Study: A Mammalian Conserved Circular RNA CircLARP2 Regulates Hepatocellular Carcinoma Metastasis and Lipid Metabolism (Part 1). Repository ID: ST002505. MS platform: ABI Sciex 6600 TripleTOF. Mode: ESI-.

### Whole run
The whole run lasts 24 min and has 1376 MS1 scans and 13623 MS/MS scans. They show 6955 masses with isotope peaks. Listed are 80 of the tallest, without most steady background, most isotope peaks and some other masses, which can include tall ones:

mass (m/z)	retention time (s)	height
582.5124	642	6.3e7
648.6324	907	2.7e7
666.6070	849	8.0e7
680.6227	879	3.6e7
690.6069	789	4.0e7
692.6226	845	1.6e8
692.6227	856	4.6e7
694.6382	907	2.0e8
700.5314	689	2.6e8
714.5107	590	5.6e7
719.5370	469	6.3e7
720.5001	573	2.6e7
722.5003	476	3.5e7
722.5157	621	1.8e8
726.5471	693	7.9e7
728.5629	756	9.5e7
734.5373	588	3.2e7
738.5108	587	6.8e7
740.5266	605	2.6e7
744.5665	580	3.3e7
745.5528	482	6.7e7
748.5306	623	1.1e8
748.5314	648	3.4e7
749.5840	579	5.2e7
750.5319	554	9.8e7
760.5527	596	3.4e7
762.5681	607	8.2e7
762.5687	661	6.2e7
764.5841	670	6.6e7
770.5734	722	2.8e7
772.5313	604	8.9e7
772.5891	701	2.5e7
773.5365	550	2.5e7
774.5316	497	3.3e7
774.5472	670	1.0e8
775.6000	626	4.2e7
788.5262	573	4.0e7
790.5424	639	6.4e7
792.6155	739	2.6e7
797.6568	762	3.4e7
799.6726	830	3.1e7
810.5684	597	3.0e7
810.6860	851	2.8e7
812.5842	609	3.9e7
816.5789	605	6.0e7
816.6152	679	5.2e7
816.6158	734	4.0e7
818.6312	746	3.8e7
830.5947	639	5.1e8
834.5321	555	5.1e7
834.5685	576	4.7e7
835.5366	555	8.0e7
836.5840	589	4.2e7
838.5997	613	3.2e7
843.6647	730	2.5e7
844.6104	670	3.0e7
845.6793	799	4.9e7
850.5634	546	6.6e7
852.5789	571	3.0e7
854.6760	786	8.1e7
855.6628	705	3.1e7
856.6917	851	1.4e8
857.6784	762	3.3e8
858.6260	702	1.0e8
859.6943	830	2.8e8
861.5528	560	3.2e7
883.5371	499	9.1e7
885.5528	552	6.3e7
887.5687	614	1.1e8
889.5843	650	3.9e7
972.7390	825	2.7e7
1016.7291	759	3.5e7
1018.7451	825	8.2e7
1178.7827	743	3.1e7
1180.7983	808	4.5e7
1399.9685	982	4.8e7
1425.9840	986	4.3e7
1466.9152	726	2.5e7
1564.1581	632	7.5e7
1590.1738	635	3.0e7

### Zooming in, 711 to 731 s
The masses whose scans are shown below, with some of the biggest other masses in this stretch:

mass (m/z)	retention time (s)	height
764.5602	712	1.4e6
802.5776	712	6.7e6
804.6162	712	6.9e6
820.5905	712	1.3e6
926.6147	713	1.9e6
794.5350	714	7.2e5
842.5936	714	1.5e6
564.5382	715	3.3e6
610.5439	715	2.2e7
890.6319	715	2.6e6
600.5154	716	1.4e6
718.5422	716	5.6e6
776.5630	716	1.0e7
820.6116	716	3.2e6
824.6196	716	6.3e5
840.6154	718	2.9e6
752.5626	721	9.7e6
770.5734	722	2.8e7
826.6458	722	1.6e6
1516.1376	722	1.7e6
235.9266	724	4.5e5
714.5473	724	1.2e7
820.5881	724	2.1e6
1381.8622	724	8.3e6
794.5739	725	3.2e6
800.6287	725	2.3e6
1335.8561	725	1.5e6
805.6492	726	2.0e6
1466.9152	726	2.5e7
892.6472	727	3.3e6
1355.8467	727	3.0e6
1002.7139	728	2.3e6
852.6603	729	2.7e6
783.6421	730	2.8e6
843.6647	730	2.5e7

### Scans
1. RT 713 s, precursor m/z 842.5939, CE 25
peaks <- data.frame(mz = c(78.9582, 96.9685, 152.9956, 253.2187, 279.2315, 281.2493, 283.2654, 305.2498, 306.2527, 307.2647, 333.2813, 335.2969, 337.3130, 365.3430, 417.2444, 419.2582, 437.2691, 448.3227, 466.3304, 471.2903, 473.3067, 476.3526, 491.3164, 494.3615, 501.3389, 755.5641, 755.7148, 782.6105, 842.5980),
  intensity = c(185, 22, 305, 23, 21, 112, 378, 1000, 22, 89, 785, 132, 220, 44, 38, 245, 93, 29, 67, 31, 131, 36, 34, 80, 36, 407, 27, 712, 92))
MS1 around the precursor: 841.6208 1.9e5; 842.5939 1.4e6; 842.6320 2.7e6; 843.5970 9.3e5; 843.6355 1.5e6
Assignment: Lipid PS 40:2 (C46H86NO10P, [M-H]-); chains and positions are not fixed. Confidence 0.94.
Annotated peaks:
  152.9956 C3H6O5P-
  281.2493 C18H33O2-
  283.2654 C18H35O2-
  305.2498 C20H33O2-
  307.2647 C20H35O2-
  333.2813 C22H37O2-
  335.2969 C22H39O2-
  337.3130 C22H41O2-
  365.3430 C24H45O2-
  419.2582 C21H40O6P-
  437.2691 C21H42O7P-
  466.3304 C23H49NO6P-
  842.5980 C46H85NO10P- (precursor)

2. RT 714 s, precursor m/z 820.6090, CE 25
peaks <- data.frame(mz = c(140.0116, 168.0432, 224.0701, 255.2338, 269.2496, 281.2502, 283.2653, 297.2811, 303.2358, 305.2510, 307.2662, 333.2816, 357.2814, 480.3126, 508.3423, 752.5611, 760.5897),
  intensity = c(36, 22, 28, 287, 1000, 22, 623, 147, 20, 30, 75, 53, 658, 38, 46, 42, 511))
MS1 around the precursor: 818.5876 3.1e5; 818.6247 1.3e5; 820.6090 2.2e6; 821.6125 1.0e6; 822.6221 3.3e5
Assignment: Fragments are those of a phosphatidylcholine. Mass fits PC 17:0_18:0, C43H86NO8P, as [M+HCOO]-.
Annotated peaks:
  255.2338 C16H31O2-
  269.2496 C17H33O2-
  283.2653 C18H35O2-
  297.2811 C19H37O2-
  307.2662 C20H35O2-
  333.2816 C22H37O2-
  357.2814 C24H37O2-
  508.3423 C25H51NO7P-
  752.5611 C43H79NO7P-
  760.5897 C42H83NO8P- (C2H4O2 lost)

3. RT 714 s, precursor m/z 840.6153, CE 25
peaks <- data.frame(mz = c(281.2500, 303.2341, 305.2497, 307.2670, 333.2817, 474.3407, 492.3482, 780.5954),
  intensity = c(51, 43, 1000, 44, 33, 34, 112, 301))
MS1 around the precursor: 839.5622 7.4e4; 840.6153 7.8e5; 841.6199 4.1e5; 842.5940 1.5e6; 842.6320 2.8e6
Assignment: A weak lead: PC O-38:4, C46H86NO7P, [M+HCOO]-. Confidence 0.51.
Annotated peaks:
  281.2500 C18H33O2-
  303.2341 C20H31O2-
  305.2497 C20H33O2-
  492.3482 C25H51NO6P-
  780.5954 C45H83NO7P- (C2H4O2 lost)

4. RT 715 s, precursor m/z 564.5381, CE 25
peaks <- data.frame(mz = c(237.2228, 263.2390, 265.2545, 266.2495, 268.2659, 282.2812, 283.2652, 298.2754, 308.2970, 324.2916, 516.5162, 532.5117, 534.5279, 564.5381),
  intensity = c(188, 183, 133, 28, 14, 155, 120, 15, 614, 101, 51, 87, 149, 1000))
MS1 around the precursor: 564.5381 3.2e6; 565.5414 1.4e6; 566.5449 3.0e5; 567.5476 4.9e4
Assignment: C36H71NO3, seen as [M-H]-: Cer 36:1;O2.
Annotated peaks:
  237.2228 C16H29O-
  263.2390 C18H31O-
  265.2545 C18H33O-
  282.2812 C18H36NO-
  283.2652 C18H35O2-
  308.2970 C20H38NO-
  324.2916 C20H38NO2-
  532.5117 C35H66NO2- (CH4O lost)
  534.5279 C35H68NO2- (CH2O lost)
  564.5381 C36H70NO3- (precursor)

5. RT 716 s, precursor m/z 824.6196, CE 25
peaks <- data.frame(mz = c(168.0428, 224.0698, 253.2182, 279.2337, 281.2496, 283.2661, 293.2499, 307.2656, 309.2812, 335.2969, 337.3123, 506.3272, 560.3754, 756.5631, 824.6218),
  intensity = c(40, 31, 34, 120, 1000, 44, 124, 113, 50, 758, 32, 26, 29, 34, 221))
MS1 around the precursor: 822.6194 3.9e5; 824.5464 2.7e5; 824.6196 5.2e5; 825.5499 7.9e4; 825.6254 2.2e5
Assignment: Ion C47H87NO8P-, likely [M-H]- of C47H88NO8P; structure open. Confidence 0.98. Class: Glycerophospholipids.
Annotated peaks:
  279.2337 C18H31O2-
  281.2496 C18H33O2-
  283.2661 C18H35O2-
  293.2499 C19H33O2-
  307.2656 C20H35O2-
  309.2812 C20H37O2-
  335.2969 C22H39O2-
  824.6218 C47H87NO8P- (precursor)
Ranked candidates for C47H88NO8P [M-H]-:
  CCCCCC=CCC=CCCCCCCCCCCCC(=O)OCC(COP(=O)(O)OCCN(C)C)OC(=O)CCCCCCCCCC=CCCCCCC, p=0.12
  CCCCCC=CCC=CCCCCCCCCCCCC(=O)OC(COC(=O)CCCCCCCC=CCCCCCCCC)COP(=O)(O)OCCN(C)C, p=0.10
  something else, p=0.78

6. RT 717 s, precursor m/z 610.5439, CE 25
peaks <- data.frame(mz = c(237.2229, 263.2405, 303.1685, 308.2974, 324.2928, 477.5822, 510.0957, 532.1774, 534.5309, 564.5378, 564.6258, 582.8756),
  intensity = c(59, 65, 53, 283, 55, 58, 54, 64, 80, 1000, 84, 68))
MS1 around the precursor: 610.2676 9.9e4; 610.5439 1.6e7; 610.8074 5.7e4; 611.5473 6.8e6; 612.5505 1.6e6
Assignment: Comes out with scan 4, and together they fit one molecule, C36H71NO3, as [M-H]- there and [M+HCOO]- here. The ion is then C37H72NO5-.
Annotated peaks:
  237.2229 C16H29O-
  308.2974 C20H38NO-
  324.2928 C20H38NO2-
  564.5378 C36H70NO3- (CH2O2 lost)

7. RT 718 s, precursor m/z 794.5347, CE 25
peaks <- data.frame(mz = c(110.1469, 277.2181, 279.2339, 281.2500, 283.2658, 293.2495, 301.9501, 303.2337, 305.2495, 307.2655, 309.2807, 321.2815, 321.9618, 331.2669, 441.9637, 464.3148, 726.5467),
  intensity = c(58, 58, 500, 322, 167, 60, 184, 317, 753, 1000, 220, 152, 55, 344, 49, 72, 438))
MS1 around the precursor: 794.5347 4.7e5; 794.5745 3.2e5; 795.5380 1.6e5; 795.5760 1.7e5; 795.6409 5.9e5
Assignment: Best ion formula, uncertain: C42H78NNaO9P-. Another ion of the same compound would help confirm this. Confidence 0.52.
Annotated peaks:
  277.2181 C18H29O2-
  279.2339 C18H31O2-
  281.2500 C18H33O2-
  283.2658 C18H35O2-
  293.2495 C19H33O2-
  303.2337 C20H31O2-
  305.2495 C20H33O2-
  307.2655 C20H35O2-
  309.2807 C20H37O2-
  321.2815 C21H37O2-
  726.5467 C41H77NO7P- (CHNaO2 lost)

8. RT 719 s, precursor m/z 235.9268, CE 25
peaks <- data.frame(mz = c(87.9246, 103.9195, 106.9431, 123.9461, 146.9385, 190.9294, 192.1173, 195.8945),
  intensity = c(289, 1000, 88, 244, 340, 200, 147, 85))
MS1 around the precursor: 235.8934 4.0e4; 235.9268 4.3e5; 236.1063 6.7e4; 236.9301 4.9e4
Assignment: Likely inorganic or metal-containing ion. Confidence 0.80.

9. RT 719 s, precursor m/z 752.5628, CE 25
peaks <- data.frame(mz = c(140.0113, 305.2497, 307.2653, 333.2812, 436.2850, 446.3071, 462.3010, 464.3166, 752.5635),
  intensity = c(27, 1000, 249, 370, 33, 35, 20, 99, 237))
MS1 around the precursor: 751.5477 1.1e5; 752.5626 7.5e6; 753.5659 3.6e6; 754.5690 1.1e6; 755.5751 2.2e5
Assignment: Ion C43H79NO7P-, likely [M-H]- of C43H80NO7P; structure open. Confidence 0.99.
Annotated peaks:
  305.2497 C20H33O2-
  307.2653 C20H35O2-
  333.2812 C22H37O2-
  464.3166 C23H47NO6P-
  752.5635 C43H79NO7P- (precursor)

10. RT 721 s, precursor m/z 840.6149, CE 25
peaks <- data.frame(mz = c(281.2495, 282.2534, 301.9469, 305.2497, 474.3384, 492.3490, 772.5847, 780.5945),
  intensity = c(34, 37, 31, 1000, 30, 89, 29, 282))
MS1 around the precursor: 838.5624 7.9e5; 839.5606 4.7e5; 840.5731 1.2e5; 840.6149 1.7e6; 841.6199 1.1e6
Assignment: Ion C47H87NO9P-, likely [M+HCOO]- of C46H86NO7P; structure open. Confidence 0.72.
Annotated peaks:
  305.2497 C20H33O2-
  780.5945 C45H83NO7P- (C2H4O2 lost)

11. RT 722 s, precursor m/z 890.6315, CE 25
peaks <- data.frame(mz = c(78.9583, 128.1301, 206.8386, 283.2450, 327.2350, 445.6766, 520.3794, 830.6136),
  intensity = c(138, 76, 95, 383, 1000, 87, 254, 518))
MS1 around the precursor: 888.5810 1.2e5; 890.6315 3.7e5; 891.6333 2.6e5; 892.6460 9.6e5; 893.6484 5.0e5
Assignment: A weak lead: PC O-42:7, C50H88NO7P, [M+HCOO]-. Confidence 0.66.
Annotated peaks:
  78.9583 O3P-
  283.2450 C21H31-
  327.2350 C22H31O2-
  520.3794 C27H55NO6P-

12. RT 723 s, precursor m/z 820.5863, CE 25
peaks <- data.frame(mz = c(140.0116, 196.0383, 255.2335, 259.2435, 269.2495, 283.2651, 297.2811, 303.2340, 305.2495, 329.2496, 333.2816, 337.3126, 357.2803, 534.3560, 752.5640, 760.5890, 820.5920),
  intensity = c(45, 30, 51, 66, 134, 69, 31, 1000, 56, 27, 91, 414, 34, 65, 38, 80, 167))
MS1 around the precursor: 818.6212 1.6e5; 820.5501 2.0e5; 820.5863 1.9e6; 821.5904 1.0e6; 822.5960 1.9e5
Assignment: phosphatidylethanolamine; PE 20:4_22:1; C47H84NO8P; [M-H]-.
Annotated peaks:
  140.0116 C2H7NO4P-
  255.2335 C16H31O2-
  259.2435 C19H31-
  269.2495 C17H33O2-
  283.2651 C18H35O2-
  303.2340 C20H31O2-
  305.2495 C20H33O2-
  333.2816 C22H37O2-
  337.3126 C22H41O2-
  820.5920 C47H83NO8P- (precursor)

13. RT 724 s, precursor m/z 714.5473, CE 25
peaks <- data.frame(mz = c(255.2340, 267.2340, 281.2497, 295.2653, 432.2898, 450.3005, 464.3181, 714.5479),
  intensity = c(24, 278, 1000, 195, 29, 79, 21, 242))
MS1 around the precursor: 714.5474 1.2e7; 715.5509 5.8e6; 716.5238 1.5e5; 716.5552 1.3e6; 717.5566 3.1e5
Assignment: Ion C40H77NO7P-, likely [M-H]- of C40H78NO7P; structure open. Confidence 0.99.
Annotated peaks:
  267.2340 C17H31O2-
  281.2497 C18H33O2-
  295.2653 C19H35O2-
  450.3005 C22H45NO6P-
  714.5479 C40H77NO7P- (precursor)

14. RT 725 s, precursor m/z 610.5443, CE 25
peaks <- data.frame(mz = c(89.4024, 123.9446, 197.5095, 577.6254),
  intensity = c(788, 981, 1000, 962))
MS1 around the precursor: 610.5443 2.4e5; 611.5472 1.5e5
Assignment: Appears at about the same time as scan 4, and the two masses fit one molecule, C36H71NO3, as [M-H]- there and [M+HCOO]- here. So this ion is probably C37H72NO5-.

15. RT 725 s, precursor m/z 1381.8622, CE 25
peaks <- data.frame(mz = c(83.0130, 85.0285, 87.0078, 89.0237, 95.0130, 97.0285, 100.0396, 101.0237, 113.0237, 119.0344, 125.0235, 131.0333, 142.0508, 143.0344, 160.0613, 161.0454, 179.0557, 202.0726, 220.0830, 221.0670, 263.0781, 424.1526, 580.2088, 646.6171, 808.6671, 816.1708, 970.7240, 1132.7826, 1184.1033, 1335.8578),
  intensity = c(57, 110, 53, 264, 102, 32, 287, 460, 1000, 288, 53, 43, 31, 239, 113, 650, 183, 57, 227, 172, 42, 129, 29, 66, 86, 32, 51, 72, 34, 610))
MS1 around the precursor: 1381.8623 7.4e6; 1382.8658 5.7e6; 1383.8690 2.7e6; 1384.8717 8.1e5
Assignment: Composition C69H125N2O25-; not identified further. Confidence 0.95. Class: Sphingolipids.
Annotated peaks:
  89.0237 C3H5O3-
  119.0344 C4H7O4-
  160.0613 C6H10NO4-
  161.0454 C6H9O5-
  179.0557 C6H11O6-
  202.0726 C8H12NO5-
  220.0830 C8H14NO6-
  221.0670 C8H13O7-
  263.0781 C10H15O8-
  970.7240 C54H100NO13-
  1335.8578 C68H123N2O23- (CH2O2 lost)

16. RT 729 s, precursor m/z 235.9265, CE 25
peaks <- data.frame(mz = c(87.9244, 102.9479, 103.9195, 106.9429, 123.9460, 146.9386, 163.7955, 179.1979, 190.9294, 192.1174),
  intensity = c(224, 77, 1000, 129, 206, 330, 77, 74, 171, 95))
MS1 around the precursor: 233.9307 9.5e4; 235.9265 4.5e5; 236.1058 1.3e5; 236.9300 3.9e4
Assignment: Likely inorganic or metal-containing ion. Confidence 0.80.

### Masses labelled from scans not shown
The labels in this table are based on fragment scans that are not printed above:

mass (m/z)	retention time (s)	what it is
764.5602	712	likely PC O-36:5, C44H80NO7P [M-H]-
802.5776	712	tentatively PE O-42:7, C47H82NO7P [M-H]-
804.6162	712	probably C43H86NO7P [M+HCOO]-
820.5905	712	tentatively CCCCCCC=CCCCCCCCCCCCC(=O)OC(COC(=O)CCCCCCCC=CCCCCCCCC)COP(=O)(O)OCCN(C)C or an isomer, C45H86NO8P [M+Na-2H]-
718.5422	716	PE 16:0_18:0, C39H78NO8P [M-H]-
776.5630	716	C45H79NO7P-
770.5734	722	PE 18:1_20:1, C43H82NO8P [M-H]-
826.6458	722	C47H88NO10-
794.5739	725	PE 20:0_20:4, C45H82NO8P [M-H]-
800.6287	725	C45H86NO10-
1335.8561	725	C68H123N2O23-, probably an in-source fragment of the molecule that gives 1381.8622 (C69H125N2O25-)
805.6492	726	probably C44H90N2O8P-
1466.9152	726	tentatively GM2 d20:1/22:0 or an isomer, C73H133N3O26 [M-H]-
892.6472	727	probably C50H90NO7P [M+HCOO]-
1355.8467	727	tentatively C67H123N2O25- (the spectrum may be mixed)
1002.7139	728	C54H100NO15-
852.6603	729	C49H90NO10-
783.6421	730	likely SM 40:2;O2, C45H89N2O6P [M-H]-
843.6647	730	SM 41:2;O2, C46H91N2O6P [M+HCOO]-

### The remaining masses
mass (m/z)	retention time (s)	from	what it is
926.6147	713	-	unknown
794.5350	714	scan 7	tentatively C42H78NNaO9P-
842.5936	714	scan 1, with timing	PS 40:2, C46H86NO10P [M-H]-, though it may just be [M-H+HCOONa]- of the molecule that gives 820.6116 (PC 17:0_18:0)
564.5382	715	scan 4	putatively Cer 36:1;O2, C36H71NO3 [M-H]-
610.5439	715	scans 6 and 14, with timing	probably [M+HCOO]- of the molecule that gives 564.5382 (putatively Cer 36:1;O2)
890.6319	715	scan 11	tentatively PC O-42:7, C50H88NO7P [M+HCOO]-
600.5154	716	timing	probably [M+Cl]- of the molecule that gives 564.5382 (putatively Cer 36:1;O2)
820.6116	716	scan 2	PC 17:0_18:0, C43H86NO8P [M+HCOO]-
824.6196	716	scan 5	probably C47H88NO8P [M-H]-
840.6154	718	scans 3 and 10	tentatively PC O-38:4, C46H86NO7P [M+HCOO]-
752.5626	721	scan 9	probably C43H80NO7P [M-H]-
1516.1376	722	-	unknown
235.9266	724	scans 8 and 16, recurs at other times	probably an inorganic or metal-containing ion (perhaps background, or a peak's tail)
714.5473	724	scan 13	probably C40H78NO7P [M-H]-
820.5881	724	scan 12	PE 20:4_22:1, C47H84NO8P [M-H]-
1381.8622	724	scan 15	C69H125N2O25-

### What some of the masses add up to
- At 715 s, 3 masses probably come from one molecule, putatively Cer 36:1;O2 (C36H71NO3): 564.5382 [M-H]-, 610.5439 [M+HCOO]- and 600.5154 [M+Cl]-.